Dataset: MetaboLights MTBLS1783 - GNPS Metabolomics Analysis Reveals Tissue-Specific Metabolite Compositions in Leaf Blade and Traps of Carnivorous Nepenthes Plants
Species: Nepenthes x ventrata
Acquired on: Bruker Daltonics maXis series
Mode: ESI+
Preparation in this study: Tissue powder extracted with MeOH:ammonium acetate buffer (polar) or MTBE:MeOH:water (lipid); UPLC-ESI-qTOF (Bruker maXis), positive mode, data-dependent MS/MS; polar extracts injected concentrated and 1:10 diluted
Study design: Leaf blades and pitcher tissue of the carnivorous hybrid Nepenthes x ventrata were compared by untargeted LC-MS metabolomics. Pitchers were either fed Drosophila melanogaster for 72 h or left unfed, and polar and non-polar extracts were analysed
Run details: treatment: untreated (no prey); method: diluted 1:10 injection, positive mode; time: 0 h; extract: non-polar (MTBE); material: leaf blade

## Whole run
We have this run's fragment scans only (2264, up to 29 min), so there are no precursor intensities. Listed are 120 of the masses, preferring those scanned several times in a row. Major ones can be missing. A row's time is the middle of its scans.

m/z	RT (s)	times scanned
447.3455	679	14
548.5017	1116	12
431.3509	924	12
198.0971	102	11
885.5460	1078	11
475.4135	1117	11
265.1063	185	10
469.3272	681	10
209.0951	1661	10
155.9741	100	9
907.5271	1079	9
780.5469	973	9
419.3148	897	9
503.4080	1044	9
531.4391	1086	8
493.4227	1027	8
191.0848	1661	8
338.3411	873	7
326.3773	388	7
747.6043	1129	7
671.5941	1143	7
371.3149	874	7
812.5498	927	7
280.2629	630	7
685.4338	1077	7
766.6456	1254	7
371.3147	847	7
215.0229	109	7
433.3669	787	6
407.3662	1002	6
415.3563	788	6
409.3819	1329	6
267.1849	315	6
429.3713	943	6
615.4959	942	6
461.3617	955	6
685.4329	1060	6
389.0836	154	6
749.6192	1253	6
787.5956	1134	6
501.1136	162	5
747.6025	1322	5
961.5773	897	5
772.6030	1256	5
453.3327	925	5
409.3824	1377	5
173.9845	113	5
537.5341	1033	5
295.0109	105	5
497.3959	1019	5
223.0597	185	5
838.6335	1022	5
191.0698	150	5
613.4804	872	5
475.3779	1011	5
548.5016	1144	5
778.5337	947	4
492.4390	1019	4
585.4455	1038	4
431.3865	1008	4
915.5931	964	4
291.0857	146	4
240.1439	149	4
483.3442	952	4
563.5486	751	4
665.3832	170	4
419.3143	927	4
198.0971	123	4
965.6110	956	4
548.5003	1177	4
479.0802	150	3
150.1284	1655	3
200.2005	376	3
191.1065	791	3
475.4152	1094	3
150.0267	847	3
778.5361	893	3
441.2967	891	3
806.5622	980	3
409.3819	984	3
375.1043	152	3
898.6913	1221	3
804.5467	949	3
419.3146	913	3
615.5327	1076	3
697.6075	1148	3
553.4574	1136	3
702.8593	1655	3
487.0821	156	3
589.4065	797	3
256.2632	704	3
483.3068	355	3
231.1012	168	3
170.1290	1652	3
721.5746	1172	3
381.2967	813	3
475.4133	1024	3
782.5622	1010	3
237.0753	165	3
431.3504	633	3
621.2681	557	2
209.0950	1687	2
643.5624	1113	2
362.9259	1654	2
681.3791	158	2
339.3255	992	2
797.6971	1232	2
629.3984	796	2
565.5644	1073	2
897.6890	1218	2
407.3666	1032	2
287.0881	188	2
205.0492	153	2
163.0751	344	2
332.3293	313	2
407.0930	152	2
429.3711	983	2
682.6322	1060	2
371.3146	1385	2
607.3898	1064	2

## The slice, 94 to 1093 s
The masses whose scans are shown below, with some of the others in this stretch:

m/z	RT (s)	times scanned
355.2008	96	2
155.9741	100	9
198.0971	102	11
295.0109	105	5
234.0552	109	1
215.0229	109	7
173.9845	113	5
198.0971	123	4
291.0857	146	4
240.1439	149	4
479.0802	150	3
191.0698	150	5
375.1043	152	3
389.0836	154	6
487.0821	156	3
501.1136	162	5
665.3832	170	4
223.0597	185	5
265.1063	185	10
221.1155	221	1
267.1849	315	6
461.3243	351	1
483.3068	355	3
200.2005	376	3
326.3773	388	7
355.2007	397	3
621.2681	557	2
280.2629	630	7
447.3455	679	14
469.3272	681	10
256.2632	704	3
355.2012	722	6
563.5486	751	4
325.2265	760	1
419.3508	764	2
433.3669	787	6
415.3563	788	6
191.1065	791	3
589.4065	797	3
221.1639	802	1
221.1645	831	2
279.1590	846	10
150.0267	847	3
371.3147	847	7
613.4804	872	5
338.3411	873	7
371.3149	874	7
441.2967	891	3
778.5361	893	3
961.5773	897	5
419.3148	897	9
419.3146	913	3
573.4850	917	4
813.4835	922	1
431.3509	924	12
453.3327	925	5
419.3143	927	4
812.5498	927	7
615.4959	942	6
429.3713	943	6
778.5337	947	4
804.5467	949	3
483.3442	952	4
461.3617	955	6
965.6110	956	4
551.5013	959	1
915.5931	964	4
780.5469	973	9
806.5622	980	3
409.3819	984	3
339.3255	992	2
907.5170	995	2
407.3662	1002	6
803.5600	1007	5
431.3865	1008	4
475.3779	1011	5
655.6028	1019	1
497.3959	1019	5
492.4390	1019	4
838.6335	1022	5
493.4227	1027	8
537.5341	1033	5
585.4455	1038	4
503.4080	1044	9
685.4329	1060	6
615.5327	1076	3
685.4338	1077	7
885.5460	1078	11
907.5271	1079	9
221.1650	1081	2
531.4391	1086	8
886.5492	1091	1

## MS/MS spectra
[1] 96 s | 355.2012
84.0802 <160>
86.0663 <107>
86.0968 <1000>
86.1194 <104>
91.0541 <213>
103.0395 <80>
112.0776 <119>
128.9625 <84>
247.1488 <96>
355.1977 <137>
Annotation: Candidate ion formulas, none certain: C21H27N2O3+ 0.73. Top candidate: [M+H]+ of C21H26N2O3. If C21H27N2O3+: peaks explained: 247.1488 C19H19+, 103.0395 C4H7O3+, 91.0541 C7H7+, 86.0968 C5H12N+, 84.0802 C5H10N+. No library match.

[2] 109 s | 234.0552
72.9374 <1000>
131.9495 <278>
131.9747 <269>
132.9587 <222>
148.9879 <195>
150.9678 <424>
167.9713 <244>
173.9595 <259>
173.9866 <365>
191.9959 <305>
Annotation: No confident formula. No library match.

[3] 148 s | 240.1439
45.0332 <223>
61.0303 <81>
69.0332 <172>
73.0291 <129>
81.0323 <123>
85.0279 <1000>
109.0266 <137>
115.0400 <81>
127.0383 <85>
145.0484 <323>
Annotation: C9H22NO6+; most likely C9H18O6 as [M+NH4]+. No structure assigned. Likely class: Organooxygen compounds. This scan alone may not settle the call.
Possible structures for C9H18O6 [M+NH4]+ (probability):
- 2-(hydroxymethyl)-6-propan-2-yloxyoxane-3,4,5-triol, CC(C)OC1OC(CO)C(O)C(O)C1O 35%
- 2-(hydroxymethyl)-6-propoxyoxane-3,4,5-triol, CCCOC1OC(CO)C(O)C(O)C1O 19%
- not listed 46%
Peak assignments:
- 45.0332 C2H5O+
- 69.0332 C4H5O+
- 73.0291 C3H5O2+
- 85.0279 C4H5O2+
- 127.0383 C6H7O3+
- 145.0484 C6H9O4+

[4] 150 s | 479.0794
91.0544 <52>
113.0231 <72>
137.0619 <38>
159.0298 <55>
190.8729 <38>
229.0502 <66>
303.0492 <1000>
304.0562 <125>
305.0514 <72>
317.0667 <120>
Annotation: Likely Quercetin-3-O-glucuronide, O=C(O)C1OC(Oc2c(-c3ccc(O)c(O)c3)oc3cc(O)cc(O)c3c2=O)C(O)C(O)C1O or a close isomer (C21H18O13, [M+H]+). Likely class: Flavonoids.
Possible structures for C21H18O13 [M+H]+ (probability):
- Quercetin-3-O-glucuronide, O=C(O)C1OC(Oc2c(-c3ccc(O)c(O)c3)oc3cc(O)cc(O)c3c2=O)C(O)C(O)C1O 10%
- Quercetin 7-glucuronide, O=C(O)C1OC(Oc2cc(O)c3c(=O)c(O)c(-c4ccc(O)c(O)c4)oc3c2)C(O)C(O)C1O 4%
- not listed 86%
Peak assignments:
- 91.0544 C7H7+
- 113.0231 C5H5O3+
- 229.0502 C13H9O4+
- 303.0492 C15H11O7+
- 304.0562 C15H12O7+•
- 317.0667 C16H13O7+

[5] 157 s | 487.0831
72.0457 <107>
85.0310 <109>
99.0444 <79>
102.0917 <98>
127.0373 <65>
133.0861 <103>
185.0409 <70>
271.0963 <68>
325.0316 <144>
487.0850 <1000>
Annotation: C21H20NaO12+; most likely C21H20O12 as [M+Na]+. No structure assigned.

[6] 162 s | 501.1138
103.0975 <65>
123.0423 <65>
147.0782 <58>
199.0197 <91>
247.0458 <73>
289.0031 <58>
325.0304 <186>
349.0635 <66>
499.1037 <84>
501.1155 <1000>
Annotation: Small ions: 103.0975 C3H11N4+. No confident formula. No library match.

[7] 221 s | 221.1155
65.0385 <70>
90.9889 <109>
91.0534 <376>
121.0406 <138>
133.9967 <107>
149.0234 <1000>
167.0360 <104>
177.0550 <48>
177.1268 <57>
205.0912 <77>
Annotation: Small ions: 91.0534 C7H7+, 65.0385 C5H5+. Often a marker: 91.0534 (benzyl or tropylium); isomers are possible. No confident formula. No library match.

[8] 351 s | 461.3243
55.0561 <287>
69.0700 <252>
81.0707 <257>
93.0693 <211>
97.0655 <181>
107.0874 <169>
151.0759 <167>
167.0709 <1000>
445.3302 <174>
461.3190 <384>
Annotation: Best ion formula, uncertain: C28H45O5+.
Peak assignments:
- 69.0700 C5H9+
- 81.0707 C6H9+
- 93.0693 C7H9+
- 97.0655 C6H9O+
- 151.0759 C9H11O2+
- 167.0709 C9H11O3+

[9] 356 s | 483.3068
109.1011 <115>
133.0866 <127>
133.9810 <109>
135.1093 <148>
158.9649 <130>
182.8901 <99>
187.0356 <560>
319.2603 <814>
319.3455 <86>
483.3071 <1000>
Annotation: Best ion formula, uncertain: C28H44NaO5+. This ion alone may not settle the call.
Peak assignments:
- 109.1011 C8H13+
- 187.0356 C9H8NaO3+
- 319.2603 C19H36NaO2+
- 483.3071 C28H44NaO5+ precursor

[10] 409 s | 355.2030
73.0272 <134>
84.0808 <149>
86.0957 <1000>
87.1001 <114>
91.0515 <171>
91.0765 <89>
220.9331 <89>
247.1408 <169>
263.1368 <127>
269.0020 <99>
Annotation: Small ions: 86.0957 C5H12N+, 84.0808 C5H10N+. Often a marker: 86.0957 (leucine or isoleucine immonium); isomers are possible. No confident formula. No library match.

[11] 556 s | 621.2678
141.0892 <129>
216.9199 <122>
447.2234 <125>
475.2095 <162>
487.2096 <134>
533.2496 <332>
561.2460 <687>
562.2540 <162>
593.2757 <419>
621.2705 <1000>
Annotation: Losses from the precursor: CO to 593.2757, C2H4O2 to 561.2460, C6H10O4 to 475.2095. No confident formula. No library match.

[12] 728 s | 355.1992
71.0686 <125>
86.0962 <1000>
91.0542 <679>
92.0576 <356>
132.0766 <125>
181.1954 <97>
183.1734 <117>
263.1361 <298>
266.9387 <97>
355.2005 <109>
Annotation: The ion is C21H27N2O3+. This scan alone may not settle the call.
Peak assignments:
- 86.0962 C5H12N+
- 91.0542 C7H7+
- 355.2005 C21H27N2O3+ precursor

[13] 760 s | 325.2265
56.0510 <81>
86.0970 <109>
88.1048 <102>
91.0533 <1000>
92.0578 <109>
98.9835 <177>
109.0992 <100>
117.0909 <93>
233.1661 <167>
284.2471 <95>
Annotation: Small ions: 117.0909 C6H13O2+, 86.0970 C5H12N+. No confident formula. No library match.

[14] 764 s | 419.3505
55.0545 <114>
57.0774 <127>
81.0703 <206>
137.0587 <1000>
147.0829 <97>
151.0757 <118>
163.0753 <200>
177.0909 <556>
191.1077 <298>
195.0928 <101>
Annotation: Small ions: 151.0757 C9H11O2+, 81.0703 C6H9+, 55.0545 C4H7+. No confident formula. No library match.

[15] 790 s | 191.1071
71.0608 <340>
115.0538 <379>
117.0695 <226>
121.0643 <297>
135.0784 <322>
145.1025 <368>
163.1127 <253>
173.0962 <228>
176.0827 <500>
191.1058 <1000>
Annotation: The ion is C12H15O2+. This scan alone may not settle the call.

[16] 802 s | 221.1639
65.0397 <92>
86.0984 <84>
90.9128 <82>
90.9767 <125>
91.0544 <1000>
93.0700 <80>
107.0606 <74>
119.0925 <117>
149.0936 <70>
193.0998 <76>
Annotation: Best ion formula, uncertain: C13H21N2O+. This spectrum alone may not be enough to confirm it.
Peak assignments:
- 91.0544 C7H7+
- 93.0700 C7H9+
- 107.0606 C6H7N2+

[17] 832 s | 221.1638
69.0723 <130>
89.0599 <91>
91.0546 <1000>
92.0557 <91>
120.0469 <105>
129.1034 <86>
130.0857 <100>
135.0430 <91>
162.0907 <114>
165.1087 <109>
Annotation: C13H21N2O+; most likely C13H20N2O as [M+H]+. No structure assigned. This scan alone may not settle the call.
Peak assignments:
- 91.0546 C7H7+
- 162.0907 C10H12NO+

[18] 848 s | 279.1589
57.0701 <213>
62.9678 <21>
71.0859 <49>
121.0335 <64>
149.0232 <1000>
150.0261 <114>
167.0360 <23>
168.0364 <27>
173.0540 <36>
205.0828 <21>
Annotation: [M+H]+ of C16H22O4; a weak lead is Diisobutyl phthalate, CC(C)COC(=O)c1ccccc1C(=O)OCC(C)C or something close to it. Likely class: Benzene and substituted derivatives. This scan alone may not settle the call.
Possible structures for C16H22O4 [M+H]+ (probability):
- Diisobutyl phthalate, CC(C)COC(=O)c1ccccc1C(=O)OCC(C)C 16%
- MEHP, CCCCC(CC)COC(=O)c1ccccc1C(=O)O 12%
- Octyl hydrogen phthalate, CCCCCCCCOC(=O)c1ccccc1C(=O)O 12%
- Dibutyl phthalate, CCCCOC(=O)c1ccccc1C(=O)OCCCC 7%
- not listed 53%
Peak assignments:
- 57.0701 C4H9+
- 71.0859 C5H11+
- 149.0232 C8H5O3+

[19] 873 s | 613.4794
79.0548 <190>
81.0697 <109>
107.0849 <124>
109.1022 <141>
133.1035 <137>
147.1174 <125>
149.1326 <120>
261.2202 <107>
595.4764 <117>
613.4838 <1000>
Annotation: C39H65O5+; most likely C39H64O5 as [M+H]+. No structure assigned.

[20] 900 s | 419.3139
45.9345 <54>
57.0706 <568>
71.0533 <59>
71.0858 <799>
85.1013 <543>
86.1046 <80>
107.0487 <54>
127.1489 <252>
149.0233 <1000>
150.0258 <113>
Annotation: Candidate ion formulas, none certain: C26H43O4+ 0.80. Top candidate: [M+H]+ of C26H42O4. If C26H43O4+: assigned product ions: 149.0233 C8H5O3+, 127.1489 C9H19+, 107.0487 C7H7O+, 85.1013 C6H13+, 71.0858 C5H11+, 57.0706 C4H9+. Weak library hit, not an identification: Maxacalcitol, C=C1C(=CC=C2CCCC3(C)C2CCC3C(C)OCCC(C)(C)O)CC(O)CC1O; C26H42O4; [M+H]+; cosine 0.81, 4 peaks.

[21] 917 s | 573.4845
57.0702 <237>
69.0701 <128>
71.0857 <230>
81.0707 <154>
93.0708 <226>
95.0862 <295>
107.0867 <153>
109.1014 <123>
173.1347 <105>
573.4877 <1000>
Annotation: Best ion formula, uncertain: C37H65O4+.
Peak assignments:
- 57.0702 C4H9+
- 69.0701 C5H9+
- 71.0857 C5H11+
- 81.0707 C6H9+
- 93.0708 C7H9+
- 95.0862 C7H11+
- 109.1014 C8H13+
- 573.4877 C37H65O4+ precursor

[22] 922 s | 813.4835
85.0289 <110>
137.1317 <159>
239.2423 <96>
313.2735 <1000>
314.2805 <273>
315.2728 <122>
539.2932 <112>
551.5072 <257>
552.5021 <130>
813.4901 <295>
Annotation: Small ions: 137.1317 C10H17+, 85.0289 C4H5O2+. No confident formula. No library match.

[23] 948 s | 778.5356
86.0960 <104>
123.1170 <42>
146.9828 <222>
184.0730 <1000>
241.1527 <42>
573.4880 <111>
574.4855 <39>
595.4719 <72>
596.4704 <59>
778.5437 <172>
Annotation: C44H77NO8P+; most likely C44H76NO8P as [M+H]+. No structure assigned.
Peak assignments:
- 86.0960 C5H12N+
- 123.1170 C9H15+
- 184.0730 C5H15NO4P+
- 573.4880 C37H65O4+
- 778.5437 C44H77NO8P+ precursor

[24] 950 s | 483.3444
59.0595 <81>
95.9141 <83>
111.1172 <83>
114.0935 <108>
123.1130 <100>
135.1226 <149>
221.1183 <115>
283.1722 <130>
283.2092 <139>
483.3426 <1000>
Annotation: The ion is C29H48NaO4+. This ion alone may not settle the call.

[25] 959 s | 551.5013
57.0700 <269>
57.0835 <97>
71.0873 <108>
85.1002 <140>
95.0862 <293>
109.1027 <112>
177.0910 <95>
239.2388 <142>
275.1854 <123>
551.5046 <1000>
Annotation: Best ion formula, uncertain: C35H67O4+.

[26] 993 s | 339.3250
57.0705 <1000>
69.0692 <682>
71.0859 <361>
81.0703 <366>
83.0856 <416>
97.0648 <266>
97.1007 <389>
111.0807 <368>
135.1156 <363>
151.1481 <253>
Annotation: C22H43O2+; most likely C22H42O2 as [M+H]+. No structure assigned. Likely class: Fatty Acyls.
Peak assignments:
- 57.0705 C4H9+
- 69.0692 C5H9+
- 71.0859 C5H11+
- 81.0703 C6H9+
- 83.0856 C6H11+
- 97.0648 C6H9O+
- 97.1007 C7H13+
- 111.0807 C7H11O+
- 151.1481 C11H19+

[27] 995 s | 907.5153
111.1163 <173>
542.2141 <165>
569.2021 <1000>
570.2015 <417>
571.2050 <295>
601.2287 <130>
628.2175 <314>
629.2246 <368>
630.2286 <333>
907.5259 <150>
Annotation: Small ions: 111.1163 C8H15+. No confident formula. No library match.

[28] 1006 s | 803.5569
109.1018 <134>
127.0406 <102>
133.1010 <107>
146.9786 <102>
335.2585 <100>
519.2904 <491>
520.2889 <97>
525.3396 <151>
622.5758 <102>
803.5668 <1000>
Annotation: Small ions: 133.1010 C10H13+, 109.1018 C8H13+. No confident formula. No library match.

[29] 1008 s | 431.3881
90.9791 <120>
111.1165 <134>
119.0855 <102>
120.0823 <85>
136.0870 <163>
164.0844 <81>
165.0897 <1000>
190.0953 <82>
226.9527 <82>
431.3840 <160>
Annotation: The ion is C29H51O2+.

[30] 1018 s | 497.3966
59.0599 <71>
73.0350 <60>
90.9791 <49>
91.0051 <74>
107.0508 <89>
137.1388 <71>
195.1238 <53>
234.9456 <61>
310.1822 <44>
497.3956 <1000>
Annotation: The ion is C31H54NaO3+. This ion alone may not settle the call.

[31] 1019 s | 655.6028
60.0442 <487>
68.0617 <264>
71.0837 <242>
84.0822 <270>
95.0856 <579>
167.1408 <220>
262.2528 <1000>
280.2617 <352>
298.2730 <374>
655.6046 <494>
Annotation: Small ions: 95.0856 C7H11+, 60.0442 C2H6NO+. No confident formula. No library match.

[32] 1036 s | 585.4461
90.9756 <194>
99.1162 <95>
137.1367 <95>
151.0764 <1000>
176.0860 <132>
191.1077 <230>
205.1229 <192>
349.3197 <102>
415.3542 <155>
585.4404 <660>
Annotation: Small ions: 99.1162 C7H15+. No confident formula. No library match.

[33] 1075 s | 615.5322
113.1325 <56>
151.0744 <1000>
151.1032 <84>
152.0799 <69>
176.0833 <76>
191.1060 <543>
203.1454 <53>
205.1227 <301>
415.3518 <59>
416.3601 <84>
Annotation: Best ion formula, uncertain: C40H71O4+.
Peak assignments:
- 113.1325 C8H17+
- 151.0744 C9H11O2+
- 191.1060 C12H15O2+
- 205.1227 C13H17O2+

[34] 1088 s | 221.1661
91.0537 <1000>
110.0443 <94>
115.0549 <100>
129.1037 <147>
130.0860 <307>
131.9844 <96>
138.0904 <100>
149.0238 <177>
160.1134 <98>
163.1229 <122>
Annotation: Small ions: 163.1229 C10H15N2+, 91.0537 C7H7+. Often a marker: 91.0537 (benzyl or tropylium); isomers are possible. No confident formula. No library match.

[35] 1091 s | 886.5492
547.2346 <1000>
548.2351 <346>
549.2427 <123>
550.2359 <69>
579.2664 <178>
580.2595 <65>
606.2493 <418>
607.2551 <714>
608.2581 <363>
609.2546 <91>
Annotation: C55H73N4O6+; most likely C55H72N4O6 as [M+H]+. No structure assigned. What was isolated is the M+1 isotope of that ion.

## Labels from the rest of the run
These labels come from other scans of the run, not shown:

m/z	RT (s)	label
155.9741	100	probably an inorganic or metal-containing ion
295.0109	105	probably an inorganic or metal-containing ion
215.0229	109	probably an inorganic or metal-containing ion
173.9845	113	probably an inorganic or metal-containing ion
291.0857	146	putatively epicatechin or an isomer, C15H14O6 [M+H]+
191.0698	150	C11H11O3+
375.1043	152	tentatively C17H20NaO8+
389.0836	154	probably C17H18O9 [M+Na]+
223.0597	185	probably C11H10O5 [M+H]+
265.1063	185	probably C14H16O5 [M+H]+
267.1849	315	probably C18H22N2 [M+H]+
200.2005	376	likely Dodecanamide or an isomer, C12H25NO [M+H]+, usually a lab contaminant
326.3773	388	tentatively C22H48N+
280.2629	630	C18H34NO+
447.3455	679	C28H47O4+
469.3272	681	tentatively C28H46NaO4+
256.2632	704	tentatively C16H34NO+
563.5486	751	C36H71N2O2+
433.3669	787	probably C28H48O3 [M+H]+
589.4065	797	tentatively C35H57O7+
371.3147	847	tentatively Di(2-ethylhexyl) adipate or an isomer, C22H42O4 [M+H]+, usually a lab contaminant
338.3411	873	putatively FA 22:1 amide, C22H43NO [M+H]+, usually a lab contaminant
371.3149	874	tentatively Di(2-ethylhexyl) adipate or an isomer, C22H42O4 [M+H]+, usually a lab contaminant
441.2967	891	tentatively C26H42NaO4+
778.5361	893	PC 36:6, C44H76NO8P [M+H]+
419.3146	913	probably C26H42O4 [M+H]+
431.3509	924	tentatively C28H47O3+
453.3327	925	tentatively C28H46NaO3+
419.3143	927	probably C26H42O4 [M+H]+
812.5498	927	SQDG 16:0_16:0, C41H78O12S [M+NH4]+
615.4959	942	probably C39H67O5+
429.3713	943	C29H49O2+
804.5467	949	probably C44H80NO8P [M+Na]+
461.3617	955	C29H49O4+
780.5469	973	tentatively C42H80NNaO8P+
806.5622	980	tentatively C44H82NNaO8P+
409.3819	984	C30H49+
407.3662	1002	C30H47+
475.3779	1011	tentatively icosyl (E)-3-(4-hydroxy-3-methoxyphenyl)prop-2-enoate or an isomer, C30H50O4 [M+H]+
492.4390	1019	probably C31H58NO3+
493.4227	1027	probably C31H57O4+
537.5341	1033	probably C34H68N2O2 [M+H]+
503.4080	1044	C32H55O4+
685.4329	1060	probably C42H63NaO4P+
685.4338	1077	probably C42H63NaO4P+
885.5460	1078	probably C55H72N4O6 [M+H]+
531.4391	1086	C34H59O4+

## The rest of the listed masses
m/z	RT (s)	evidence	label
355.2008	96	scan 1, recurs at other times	unlabelled (perhaps background, or a peak's tail)
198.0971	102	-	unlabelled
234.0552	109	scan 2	unlabelled
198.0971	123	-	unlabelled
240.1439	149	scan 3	probably C9H18O6 [M+NH4]+
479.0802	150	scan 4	likely Quercetin-3-O-glucuronide or an isomer, C21H18O13 [M+H]+
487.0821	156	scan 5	probably C21H20O12 [M+Na]+
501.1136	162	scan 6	unlabelled
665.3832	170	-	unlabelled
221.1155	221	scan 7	unlabelled
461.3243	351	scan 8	tentatively C28H45O5+
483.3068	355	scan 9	tentatively C28H44NaO5+
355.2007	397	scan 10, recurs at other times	unlabelled (perhaps background, or a peak's tail)
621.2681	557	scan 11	unlabelled
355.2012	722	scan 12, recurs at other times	probably C21H27N2O3+ (perhaps background, or a peak's tail)
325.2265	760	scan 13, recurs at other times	unlabelled (perhaps background, or a peak's tail)
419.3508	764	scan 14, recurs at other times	unlabelled (perhaps background, or a peak's tail)
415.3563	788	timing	probably [M+H-H2O]+ of the molecule that gives 433.3669 (C28H48O3)
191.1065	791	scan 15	probably C12H15O2+
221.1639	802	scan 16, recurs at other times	tentatively C13H21N2O+ (perhaps background, or a peak's tail)
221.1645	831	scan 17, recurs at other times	probably C13H20N2O [M+H]+ (perhaps background, or a peak's tail)
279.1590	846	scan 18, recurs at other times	tentatively Diisobutyl phthalate or an isomer, C16H22O4 [M+H]+, usually a lab contaminant (perhaps background, or a peak's tail)
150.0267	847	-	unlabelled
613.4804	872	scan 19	probably C39H64O5 [M+H]+
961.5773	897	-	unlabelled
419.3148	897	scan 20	unlabelled
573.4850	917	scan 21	tentatively C37H65O4+
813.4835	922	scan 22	unlabelled
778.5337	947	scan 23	probably C44H76NO8P [M+H]+
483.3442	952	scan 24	probably C29H48NaO4+
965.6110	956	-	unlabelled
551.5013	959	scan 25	tentatively C35H67O4+
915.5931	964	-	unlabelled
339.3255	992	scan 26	probably C22H42O2 [M+H]+
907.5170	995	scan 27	unlabelled
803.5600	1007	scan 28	unlabelled
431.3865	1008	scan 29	probably C29H51O2+
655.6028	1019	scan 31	unlabelled
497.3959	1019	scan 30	probably C31H54NaO3+
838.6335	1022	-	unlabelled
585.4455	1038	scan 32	unlabelled
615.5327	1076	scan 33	tentatively C40H71O4+
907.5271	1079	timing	probably [M+Na]+ of the molecule that gives 885.5460 (C55H72N4O6)
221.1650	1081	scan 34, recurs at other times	unlabelled (perhaps background, or a peak's tail)
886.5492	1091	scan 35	perhaps an isotope peak of C55H73N4O6+

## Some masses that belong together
- At 787 s, 2 masses probably come from one molecule, C28H48O3: 433.3669 [M+H]+ and 415.3563 [M+H-H2O]+.
- At 1078 s, 2 masses probably come from one molecule, C55H72N4O6: 885.5460 [M+H]+ and 907.5271 [M+Na]+.